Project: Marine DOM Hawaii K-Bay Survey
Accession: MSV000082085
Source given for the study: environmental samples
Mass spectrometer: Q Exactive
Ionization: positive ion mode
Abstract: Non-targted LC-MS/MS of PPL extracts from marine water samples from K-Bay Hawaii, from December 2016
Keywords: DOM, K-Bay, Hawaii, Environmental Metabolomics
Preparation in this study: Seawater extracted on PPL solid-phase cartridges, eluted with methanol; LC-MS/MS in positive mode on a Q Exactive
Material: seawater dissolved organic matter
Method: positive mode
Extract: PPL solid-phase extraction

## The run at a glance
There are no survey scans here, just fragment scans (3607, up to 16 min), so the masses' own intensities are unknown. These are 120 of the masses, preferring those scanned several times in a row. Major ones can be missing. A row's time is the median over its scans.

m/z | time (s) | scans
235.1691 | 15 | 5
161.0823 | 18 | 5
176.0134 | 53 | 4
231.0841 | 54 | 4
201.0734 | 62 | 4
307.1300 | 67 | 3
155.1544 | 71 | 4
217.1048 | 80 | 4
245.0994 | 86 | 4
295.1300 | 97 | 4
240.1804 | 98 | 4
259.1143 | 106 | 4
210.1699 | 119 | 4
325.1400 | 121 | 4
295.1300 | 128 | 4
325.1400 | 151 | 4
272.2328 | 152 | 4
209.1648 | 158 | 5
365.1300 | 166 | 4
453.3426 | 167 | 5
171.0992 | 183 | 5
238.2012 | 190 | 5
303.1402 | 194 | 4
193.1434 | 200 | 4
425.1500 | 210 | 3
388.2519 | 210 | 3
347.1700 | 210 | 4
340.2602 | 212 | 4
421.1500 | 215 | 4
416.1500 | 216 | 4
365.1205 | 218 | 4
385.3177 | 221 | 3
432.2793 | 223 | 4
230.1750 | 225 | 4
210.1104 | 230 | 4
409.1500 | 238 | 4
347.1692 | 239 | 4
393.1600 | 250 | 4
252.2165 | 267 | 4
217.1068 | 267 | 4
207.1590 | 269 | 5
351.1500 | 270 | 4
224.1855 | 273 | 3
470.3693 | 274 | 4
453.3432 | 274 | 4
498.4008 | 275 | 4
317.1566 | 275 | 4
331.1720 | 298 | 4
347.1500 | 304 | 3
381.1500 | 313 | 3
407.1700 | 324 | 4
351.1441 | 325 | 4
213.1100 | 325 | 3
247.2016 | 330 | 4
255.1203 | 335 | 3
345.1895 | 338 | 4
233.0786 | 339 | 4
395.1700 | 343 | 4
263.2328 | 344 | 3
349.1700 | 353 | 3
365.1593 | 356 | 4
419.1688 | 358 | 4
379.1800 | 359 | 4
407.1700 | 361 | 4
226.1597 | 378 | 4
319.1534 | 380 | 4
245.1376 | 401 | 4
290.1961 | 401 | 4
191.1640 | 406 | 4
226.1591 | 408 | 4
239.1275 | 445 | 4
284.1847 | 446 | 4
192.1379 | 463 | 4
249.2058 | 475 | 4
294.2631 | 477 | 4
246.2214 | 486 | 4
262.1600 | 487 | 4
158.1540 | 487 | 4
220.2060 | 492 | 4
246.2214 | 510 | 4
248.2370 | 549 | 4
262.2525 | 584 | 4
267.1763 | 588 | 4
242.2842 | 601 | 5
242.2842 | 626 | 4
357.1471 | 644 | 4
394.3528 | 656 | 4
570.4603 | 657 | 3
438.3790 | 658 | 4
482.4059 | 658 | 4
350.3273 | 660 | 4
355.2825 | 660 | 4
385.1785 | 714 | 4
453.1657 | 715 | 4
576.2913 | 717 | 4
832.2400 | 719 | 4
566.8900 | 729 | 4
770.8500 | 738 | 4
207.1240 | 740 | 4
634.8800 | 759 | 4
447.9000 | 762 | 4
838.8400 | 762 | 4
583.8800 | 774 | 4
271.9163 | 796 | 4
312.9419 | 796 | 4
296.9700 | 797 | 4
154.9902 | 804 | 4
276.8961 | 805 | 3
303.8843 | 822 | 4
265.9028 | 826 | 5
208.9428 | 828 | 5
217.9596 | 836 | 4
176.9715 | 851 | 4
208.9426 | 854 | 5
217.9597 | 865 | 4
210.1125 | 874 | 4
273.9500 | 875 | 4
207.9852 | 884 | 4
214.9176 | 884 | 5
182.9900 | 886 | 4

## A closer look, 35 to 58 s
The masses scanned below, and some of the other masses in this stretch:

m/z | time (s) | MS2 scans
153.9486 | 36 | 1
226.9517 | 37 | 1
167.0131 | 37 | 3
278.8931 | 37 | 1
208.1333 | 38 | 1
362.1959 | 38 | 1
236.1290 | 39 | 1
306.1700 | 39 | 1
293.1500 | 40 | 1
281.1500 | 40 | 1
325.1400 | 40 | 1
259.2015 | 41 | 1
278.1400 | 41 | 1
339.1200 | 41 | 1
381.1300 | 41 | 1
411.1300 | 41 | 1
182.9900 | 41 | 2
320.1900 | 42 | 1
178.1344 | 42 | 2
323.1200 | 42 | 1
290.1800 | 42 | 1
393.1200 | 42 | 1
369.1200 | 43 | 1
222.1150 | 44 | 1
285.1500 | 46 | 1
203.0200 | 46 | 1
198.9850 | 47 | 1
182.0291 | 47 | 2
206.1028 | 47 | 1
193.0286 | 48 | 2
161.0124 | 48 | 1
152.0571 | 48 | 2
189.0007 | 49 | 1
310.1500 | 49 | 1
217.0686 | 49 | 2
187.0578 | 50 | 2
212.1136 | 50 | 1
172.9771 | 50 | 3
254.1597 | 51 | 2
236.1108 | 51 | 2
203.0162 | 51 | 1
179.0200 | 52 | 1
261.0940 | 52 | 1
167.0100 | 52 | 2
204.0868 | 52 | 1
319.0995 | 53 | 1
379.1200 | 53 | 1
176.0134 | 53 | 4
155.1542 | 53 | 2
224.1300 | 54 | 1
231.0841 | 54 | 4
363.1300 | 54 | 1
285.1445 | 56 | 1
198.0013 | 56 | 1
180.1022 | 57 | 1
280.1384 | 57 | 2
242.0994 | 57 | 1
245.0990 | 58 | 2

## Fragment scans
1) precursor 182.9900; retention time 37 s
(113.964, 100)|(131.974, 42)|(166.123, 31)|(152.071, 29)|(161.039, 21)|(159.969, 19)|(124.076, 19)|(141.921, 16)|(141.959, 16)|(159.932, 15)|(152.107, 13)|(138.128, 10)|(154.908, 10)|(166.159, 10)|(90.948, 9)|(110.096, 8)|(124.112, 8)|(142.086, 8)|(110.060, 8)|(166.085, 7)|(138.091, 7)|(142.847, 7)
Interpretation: Reads as inorganic or metal-containing ion. A better scan would help confirm this. Confidence 0.78.

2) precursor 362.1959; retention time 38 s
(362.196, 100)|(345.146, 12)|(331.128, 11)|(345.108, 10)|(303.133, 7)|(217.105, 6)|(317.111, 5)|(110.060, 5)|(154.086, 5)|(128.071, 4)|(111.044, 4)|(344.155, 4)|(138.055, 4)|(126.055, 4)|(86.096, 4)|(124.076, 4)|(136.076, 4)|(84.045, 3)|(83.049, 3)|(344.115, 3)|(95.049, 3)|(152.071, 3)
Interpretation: Best ion formula, uncertain: C20H28NO5+. Confidence 0.56.
Assigned peaks: 362.196: C20H28NO5+ (precursor); 154.086: C8H12NO2+; 152.071: C8H10NO2+; 138.055: C7H8NO2+; 136.076: C8H10NO+; 128.071: C6H10NO2+; 126.055: C6H8NO2+; 124.076: C7H10NO+; 111.044: C6H7O2+; 110.060: C6H8NO+; 95.049: C6H7O+; 86.096: C5H12N+; 84.045: C4H6NO+; 83.049: C5H7O+

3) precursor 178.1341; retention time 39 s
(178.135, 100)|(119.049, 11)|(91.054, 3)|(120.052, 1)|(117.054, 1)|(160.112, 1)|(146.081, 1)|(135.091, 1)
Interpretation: Small ions: 91.054 C7H7+. Possible markers: 91.054 (benzyl or tropylium).

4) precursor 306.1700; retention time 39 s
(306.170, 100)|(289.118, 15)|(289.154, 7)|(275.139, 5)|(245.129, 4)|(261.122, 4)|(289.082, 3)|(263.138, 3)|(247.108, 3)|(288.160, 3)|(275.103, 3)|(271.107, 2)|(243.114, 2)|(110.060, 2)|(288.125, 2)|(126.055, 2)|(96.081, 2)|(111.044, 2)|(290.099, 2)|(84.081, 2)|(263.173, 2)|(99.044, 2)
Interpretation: Neutral losses: H2O to 288.160. Small ions: 96.081 C6H10N+, 84.081 C5H10N+.

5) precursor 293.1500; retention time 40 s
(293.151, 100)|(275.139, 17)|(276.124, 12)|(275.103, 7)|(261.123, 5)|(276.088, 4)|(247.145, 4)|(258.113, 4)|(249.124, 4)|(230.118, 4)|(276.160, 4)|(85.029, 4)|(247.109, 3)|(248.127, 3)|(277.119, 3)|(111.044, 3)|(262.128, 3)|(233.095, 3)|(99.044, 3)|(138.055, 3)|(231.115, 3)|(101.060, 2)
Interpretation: Ion C15H21N2O4+, likely [M+H]+ of C15H20N2O4; structure open. Confidence 0.81.
Assigned peaks: 293.151: C15H21N2O4+ (precursor); 277.119: C14H17N2O4+ (CH4 lost); 276.124: C15H18NO4+ (NH3 lost); 275.139: C15H19N2O3+ (H2O lost); 261.123: C14H17N2O3+ (CH4O lost); 258.113: C15H16NO3+ (H2O + NH3 lost); 249.124: C13H17N2O3+ (C2H4O lost); 248.127: C14H18NO3+ (CH3NO lost); 247.145: C14H19N2O2+ (CH2O2 lost); 247.109: C13H15N2O3+ (C2H6O lost); 230.118: C14H16NO2+ (CH5NO2 lost); 138.055: C7H8NO2+; 111.044: C6H7O2+; 101.060: C5H9O2+; 99.044: C5H7O2+; 85.029: C4H5O2+

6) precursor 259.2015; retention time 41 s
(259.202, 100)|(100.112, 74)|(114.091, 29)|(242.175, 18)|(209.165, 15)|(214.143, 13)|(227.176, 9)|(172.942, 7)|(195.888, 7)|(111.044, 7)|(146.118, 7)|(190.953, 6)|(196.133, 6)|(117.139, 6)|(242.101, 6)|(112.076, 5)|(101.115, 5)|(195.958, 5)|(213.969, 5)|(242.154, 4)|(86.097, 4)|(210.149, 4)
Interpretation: Ion C13H27N2O3+, likely [M+H]+ of C13H26N2O3; structure open. Confidence 0.82.
Assigned peaks: 259.202: C13H27N2O3+ (precursor); 242.175: C13H24NO3+ (NH3 lost); 227.176: C12H23N2O2+ (CH4O lost); 214.143: C11H20NO3+ (C2H7N lost); 210.149: C12H20NO2+; 209.165: C12H21N2O+; 196.133: C11H18NO2+; 146.118: C7H16NO2+; 117.139: C6H17N2+; 114.091: C6H12NO+; 112.076: C6H10NO+; 111.044: C6H7O2+; 100.112: C6H14N+; 86.097: C5H12N+

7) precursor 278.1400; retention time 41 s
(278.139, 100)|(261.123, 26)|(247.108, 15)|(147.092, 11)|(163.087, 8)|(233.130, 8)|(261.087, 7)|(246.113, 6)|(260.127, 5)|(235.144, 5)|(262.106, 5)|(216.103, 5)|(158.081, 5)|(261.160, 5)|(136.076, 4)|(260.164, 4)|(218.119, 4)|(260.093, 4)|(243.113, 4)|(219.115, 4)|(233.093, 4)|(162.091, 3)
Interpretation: Ion C15H20NO4+, likely [M+H]+ of C15H19NO4; structure open.

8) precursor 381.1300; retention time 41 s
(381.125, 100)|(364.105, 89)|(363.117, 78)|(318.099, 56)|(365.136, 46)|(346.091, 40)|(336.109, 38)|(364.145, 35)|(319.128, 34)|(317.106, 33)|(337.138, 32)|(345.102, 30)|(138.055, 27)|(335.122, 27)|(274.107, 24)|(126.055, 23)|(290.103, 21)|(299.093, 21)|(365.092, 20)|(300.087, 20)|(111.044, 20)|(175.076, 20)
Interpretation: Neutral losses: NH3 to 364.105, CH3NO to 336.109. Formula candidates: C17H21N2O8+, score 0.81. Top candidate: [M+H]+ of C17H20N2O8. If C17H21N2O8+: peaks explained: 364.105 C17H18NO8+, 363.117 C17H19N2O7+, 346.091 C17H16NO7+, 337.138 C16H21N2O6+, 336.109 C16H18NO7+, 319.128 C16H19N2O5+, 318.099 C16H16NO6+, 300.087 C16H14NO5+, 290.103 C15H16NO5+, 274.107 C15H16NO4+, 175.076 C11H11O2+, 138.055 C7H8NO2+, 126.055 C6H8NO2+, 111.044 C6H7O2+.

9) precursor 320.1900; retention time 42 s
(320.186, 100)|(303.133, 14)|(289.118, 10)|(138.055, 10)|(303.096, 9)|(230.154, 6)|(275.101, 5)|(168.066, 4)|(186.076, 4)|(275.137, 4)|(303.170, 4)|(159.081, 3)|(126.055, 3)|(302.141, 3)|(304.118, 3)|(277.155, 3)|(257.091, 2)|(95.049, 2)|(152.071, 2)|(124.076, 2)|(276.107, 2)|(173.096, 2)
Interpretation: No annotation.

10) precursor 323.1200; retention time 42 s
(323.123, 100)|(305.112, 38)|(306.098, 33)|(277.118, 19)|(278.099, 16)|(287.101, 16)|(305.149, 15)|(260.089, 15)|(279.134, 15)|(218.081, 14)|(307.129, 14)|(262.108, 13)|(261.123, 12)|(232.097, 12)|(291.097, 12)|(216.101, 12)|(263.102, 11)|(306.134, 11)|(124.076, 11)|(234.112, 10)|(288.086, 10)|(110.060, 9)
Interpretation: Neutral losses: CH3NO to 278.099.

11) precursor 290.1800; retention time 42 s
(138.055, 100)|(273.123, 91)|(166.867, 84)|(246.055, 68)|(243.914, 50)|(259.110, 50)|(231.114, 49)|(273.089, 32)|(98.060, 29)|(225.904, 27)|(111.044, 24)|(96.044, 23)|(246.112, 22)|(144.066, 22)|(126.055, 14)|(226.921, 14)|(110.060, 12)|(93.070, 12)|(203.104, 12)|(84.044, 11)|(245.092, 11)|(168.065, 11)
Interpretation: Small ions: 144.066 C6H10NO3+, 84.044 C4H6NO+.

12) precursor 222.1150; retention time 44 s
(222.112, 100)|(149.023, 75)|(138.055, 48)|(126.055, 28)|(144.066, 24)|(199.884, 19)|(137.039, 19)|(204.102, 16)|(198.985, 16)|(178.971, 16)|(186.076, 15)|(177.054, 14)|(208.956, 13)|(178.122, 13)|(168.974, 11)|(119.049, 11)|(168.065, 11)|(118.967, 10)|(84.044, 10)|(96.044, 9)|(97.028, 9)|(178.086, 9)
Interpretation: Unknown.

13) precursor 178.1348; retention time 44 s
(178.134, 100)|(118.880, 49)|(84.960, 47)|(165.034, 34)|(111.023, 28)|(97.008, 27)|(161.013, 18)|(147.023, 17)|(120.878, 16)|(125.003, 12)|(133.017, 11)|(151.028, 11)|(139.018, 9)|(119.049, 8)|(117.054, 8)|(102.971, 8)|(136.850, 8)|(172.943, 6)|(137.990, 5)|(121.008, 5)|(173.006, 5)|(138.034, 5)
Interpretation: No confident match or formula.

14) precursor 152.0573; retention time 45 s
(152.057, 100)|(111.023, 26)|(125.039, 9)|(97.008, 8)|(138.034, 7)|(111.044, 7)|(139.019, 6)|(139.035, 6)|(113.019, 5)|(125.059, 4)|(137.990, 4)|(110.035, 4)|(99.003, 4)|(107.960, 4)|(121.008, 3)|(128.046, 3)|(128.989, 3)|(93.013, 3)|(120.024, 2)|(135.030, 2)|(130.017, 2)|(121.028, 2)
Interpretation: Best ion formula, uncertain: C5H6N5O+.

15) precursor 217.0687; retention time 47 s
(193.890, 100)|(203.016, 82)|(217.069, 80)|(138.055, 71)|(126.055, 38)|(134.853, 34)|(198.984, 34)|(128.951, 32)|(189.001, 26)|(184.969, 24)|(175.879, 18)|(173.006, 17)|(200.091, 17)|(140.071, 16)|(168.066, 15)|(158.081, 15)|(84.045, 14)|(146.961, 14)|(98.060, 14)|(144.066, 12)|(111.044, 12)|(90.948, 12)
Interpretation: Best ion formula, uncertain: C7H14NaO6+. A better scan would help confirm this. Much of the strong signal is not assigned to this ion.

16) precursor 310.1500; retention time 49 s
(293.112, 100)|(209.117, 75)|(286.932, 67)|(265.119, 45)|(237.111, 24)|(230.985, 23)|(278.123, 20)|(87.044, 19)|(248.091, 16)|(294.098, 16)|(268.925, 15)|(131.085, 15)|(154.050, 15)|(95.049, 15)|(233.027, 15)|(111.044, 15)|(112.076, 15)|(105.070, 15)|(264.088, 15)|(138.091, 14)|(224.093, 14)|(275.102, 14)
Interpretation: Small ions: 131.085 C10H11+, 105.070 C8H9+, 87.044 C4H7O2+.

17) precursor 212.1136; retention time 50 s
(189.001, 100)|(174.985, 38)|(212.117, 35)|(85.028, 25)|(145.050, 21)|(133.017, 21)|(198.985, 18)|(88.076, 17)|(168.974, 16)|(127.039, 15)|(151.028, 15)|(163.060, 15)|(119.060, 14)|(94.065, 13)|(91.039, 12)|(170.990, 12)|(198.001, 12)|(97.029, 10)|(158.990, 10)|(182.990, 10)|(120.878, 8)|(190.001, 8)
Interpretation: Small ions: 91.039 C3H7O3+, 88.076 C4H10NO+.

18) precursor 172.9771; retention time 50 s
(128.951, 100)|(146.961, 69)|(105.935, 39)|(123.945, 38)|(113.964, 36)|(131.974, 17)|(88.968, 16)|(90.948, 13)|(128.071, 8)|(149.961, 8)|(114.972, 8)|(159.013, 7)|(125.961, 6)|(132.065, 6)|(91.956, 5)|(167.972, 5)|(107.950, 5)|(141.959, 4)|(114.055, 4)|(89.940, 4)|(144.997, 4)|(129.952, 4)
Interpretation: Reads as inorganic or metal-containing ion. Confidence 0.80.

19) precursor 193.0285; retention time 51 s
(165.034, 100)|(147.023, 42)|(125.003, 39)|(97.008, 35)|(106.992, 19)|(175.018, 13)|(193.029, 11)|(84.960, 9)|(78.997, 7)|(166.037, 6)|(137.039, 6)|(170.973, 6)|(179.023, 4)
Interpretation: Neutral losses: H2O to 175.018, CO to 165.034, CH2O2 to 147.023. Formula candidates: C5H9N2O4S+, score 0.32.

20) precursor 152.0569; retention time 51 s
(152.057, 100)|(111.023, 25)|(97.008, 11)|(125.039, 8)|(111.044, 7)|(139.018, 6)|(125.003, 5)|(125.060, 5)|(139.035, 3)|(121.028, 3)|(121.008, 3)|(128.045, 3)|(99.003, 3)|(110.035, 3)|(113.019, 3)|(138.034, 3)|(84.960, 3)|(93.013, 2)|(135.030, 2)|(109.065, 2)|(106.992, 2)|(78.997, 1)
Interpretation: Best ion formula, uncertain: C5H6N5O+.

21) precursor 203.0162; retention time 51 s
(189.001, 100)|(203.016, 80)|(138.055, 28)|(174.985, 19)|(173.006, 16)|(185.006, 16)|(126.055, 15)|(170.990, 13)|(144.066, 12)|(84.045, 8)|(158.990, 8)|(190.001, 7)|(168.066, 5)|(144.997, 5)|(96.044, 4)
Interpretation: Likely calcium adduct ion: CaC5H11N2O2S+. A better scan would help confirm this. Confidence 0.78.

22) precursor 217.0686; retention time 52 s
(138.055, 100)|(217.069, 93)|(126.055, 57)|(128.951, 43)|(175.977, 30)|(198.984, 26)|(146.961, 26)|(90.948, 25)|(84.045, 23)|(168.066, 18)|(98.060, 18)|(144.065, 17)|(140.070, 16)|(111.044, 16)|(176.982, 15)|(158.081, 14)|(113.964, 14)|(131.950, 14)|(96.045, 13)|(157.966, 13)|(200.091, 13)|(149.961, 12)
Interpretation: Best ion formula, uncertain: C7H14NaO6+. A better scan would help confirm this. Much of the strong signal is not assigned to this ion.

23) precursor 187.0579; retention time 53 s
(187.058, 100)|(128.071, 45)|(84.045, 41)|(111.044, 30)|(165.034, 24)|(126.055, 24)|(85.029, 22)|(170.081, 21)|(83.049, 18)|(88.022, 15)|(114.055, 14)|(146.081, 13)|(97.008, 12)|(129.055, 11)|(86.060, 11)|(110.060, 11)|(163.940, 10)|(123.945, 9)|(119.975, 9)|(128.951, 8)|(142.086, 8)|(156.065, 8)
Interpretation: Best ion formula, uncertain: C6H12NaO5+. This spectrum alone may not be enough to confirm it. Much of the strong signal is not assigned to this ion.

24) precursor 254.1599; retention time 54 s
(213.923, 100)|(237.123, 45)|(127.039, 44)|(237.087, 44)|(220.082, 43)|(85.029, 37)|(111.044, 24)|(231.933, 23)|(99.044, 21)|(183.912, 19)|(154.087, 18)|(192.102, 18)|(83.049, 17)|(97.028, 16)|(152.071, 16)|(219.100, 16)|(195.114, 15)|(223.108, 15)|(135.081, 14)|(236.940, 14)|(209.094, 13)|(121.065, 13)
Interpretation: Reads as inorganic or metal-containing ion. A better scan would help confirm this. Confidence 0.76.

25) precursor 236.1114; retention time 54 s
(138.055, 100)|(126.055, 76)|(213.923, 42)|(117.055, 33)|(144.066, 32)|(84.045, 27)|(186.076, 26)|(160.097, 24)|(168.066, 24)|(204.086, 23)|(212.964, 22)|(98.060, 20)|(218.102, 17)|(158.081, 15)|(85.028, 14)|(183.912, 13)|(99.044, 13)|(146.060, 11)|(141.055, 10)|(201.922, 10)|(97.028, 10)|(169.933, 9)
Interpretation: [M+H]+ of C9H17NO6; probably Methyl 2-acetamido-2-deoxy-glucopyranoside, COC1OC(CO)C(O)C(O)C1NC(C)=O or a near isomer. Confidence 0.74.
Assigned peaks: 218.102: C9H16NO5+ (H2O lost); 204.086: C8H14NO5+ (CH4O lost); 186.076: C8H12NO4+; 168.066: C8H10NO3+; 160.097: C7H14NO3+ (C2H4O3 lost); 158.081: C7H12NO3+ (C2H6O3 lost); 146.060: C9H8NO+; 144.066: C6H10NO3+ (C3H8O3 lost); 141.055: C7H9O3+; 138.055: C7H8NO2+; 126.055: C6H8NO2+; 117.055: C5H9O3+; 99.044: C5H7O2+; 98.060: C5H8NO+; 97.028: C5H5O2+; 85.028: C4H5O2+; 84.045: C4H6NO+

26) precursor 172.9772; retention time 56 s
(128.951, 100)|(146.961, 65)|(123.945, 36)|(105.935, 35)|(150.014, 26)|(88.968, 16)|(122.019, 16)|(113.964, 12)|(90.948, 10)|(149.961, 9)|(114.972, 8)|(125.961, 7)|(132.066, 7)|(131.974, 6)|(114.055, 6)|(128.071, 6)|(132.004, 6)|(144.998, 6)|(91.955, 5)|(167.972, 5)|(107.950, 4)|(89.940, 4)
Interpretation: Reads as inorganic or metal-containing ion. Confidence 0.80.

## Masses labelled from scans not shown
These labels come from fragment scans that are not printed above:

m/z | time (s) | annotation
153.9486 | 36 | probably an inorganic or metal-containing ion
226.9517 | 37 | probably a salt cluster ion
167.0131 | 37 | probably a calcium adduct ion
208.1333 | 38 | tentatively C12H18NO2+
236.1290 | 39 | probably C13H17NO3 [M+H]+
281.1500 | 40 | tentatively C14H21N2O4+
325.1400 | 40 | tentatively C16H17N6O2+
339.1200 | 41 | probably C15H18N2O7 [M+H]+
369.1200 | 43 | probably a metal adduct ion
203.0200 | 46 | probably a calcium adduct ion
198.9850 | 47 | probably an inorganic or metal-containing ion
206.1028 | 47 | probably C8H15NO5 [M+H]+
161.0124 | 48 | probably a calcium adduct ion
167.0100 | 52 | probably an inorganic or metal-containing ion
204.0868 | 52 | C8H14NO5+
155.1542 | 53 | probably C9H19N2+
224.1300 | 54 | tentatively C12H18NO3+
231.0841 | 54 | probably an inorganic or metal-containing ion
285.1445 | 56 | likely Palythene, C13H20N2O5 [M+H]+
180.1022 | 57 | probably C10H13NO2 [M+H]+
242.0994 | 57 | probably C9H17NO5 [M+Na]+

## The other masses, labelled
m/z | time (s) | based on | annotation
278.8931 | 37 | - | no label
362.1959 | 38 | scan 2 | tentatively C20H28NO5+
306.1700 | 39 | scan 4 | no label
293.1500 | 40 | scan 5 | probably C15H20N2O4 [M+H]+
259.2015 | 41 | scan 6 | probably C13H26N2O3 [M+H]+
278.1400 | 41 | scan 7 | probably C15H19NO4 [M+H]+
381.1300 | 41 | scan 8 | no label
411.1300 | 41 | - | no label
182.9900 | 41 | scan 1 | probably an inorganic or metal-containing ion
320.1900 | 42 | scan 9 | no label
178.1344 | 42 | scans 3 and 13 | no label
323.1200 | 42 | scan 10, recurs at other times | no label (perhaps background, or a peak's tail)
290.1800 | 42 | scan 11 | no label
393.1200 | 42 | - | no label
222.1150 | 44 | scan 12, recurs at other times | no label (perhaps background, or a peak's tail)
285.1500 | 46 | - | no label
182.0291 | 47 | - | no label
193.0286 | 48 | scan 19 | no label
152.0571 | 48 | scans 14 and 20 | tentatively C5H6N5O+
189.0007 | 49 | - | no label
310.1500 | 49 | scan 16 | no label
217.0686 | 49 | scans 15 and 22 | tentatively C7H14NaO6+ (the spectrum may be mixed)
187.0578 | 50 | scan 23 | tentatively C6H12NaO5+ (the spectrum may be mixed)
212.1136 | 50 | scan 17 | no label
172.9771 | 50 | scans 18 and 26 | probably an inorganic or metal-containing ion
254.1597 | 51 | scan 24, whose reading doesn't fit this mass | no label
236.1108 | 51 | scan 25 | likely Methyl 2-acetamido-2-deoxy-glucopyranoside or an isomer, C9H17NO6 [M+H]+
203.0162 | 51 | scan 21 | probably a calcium adduct ion
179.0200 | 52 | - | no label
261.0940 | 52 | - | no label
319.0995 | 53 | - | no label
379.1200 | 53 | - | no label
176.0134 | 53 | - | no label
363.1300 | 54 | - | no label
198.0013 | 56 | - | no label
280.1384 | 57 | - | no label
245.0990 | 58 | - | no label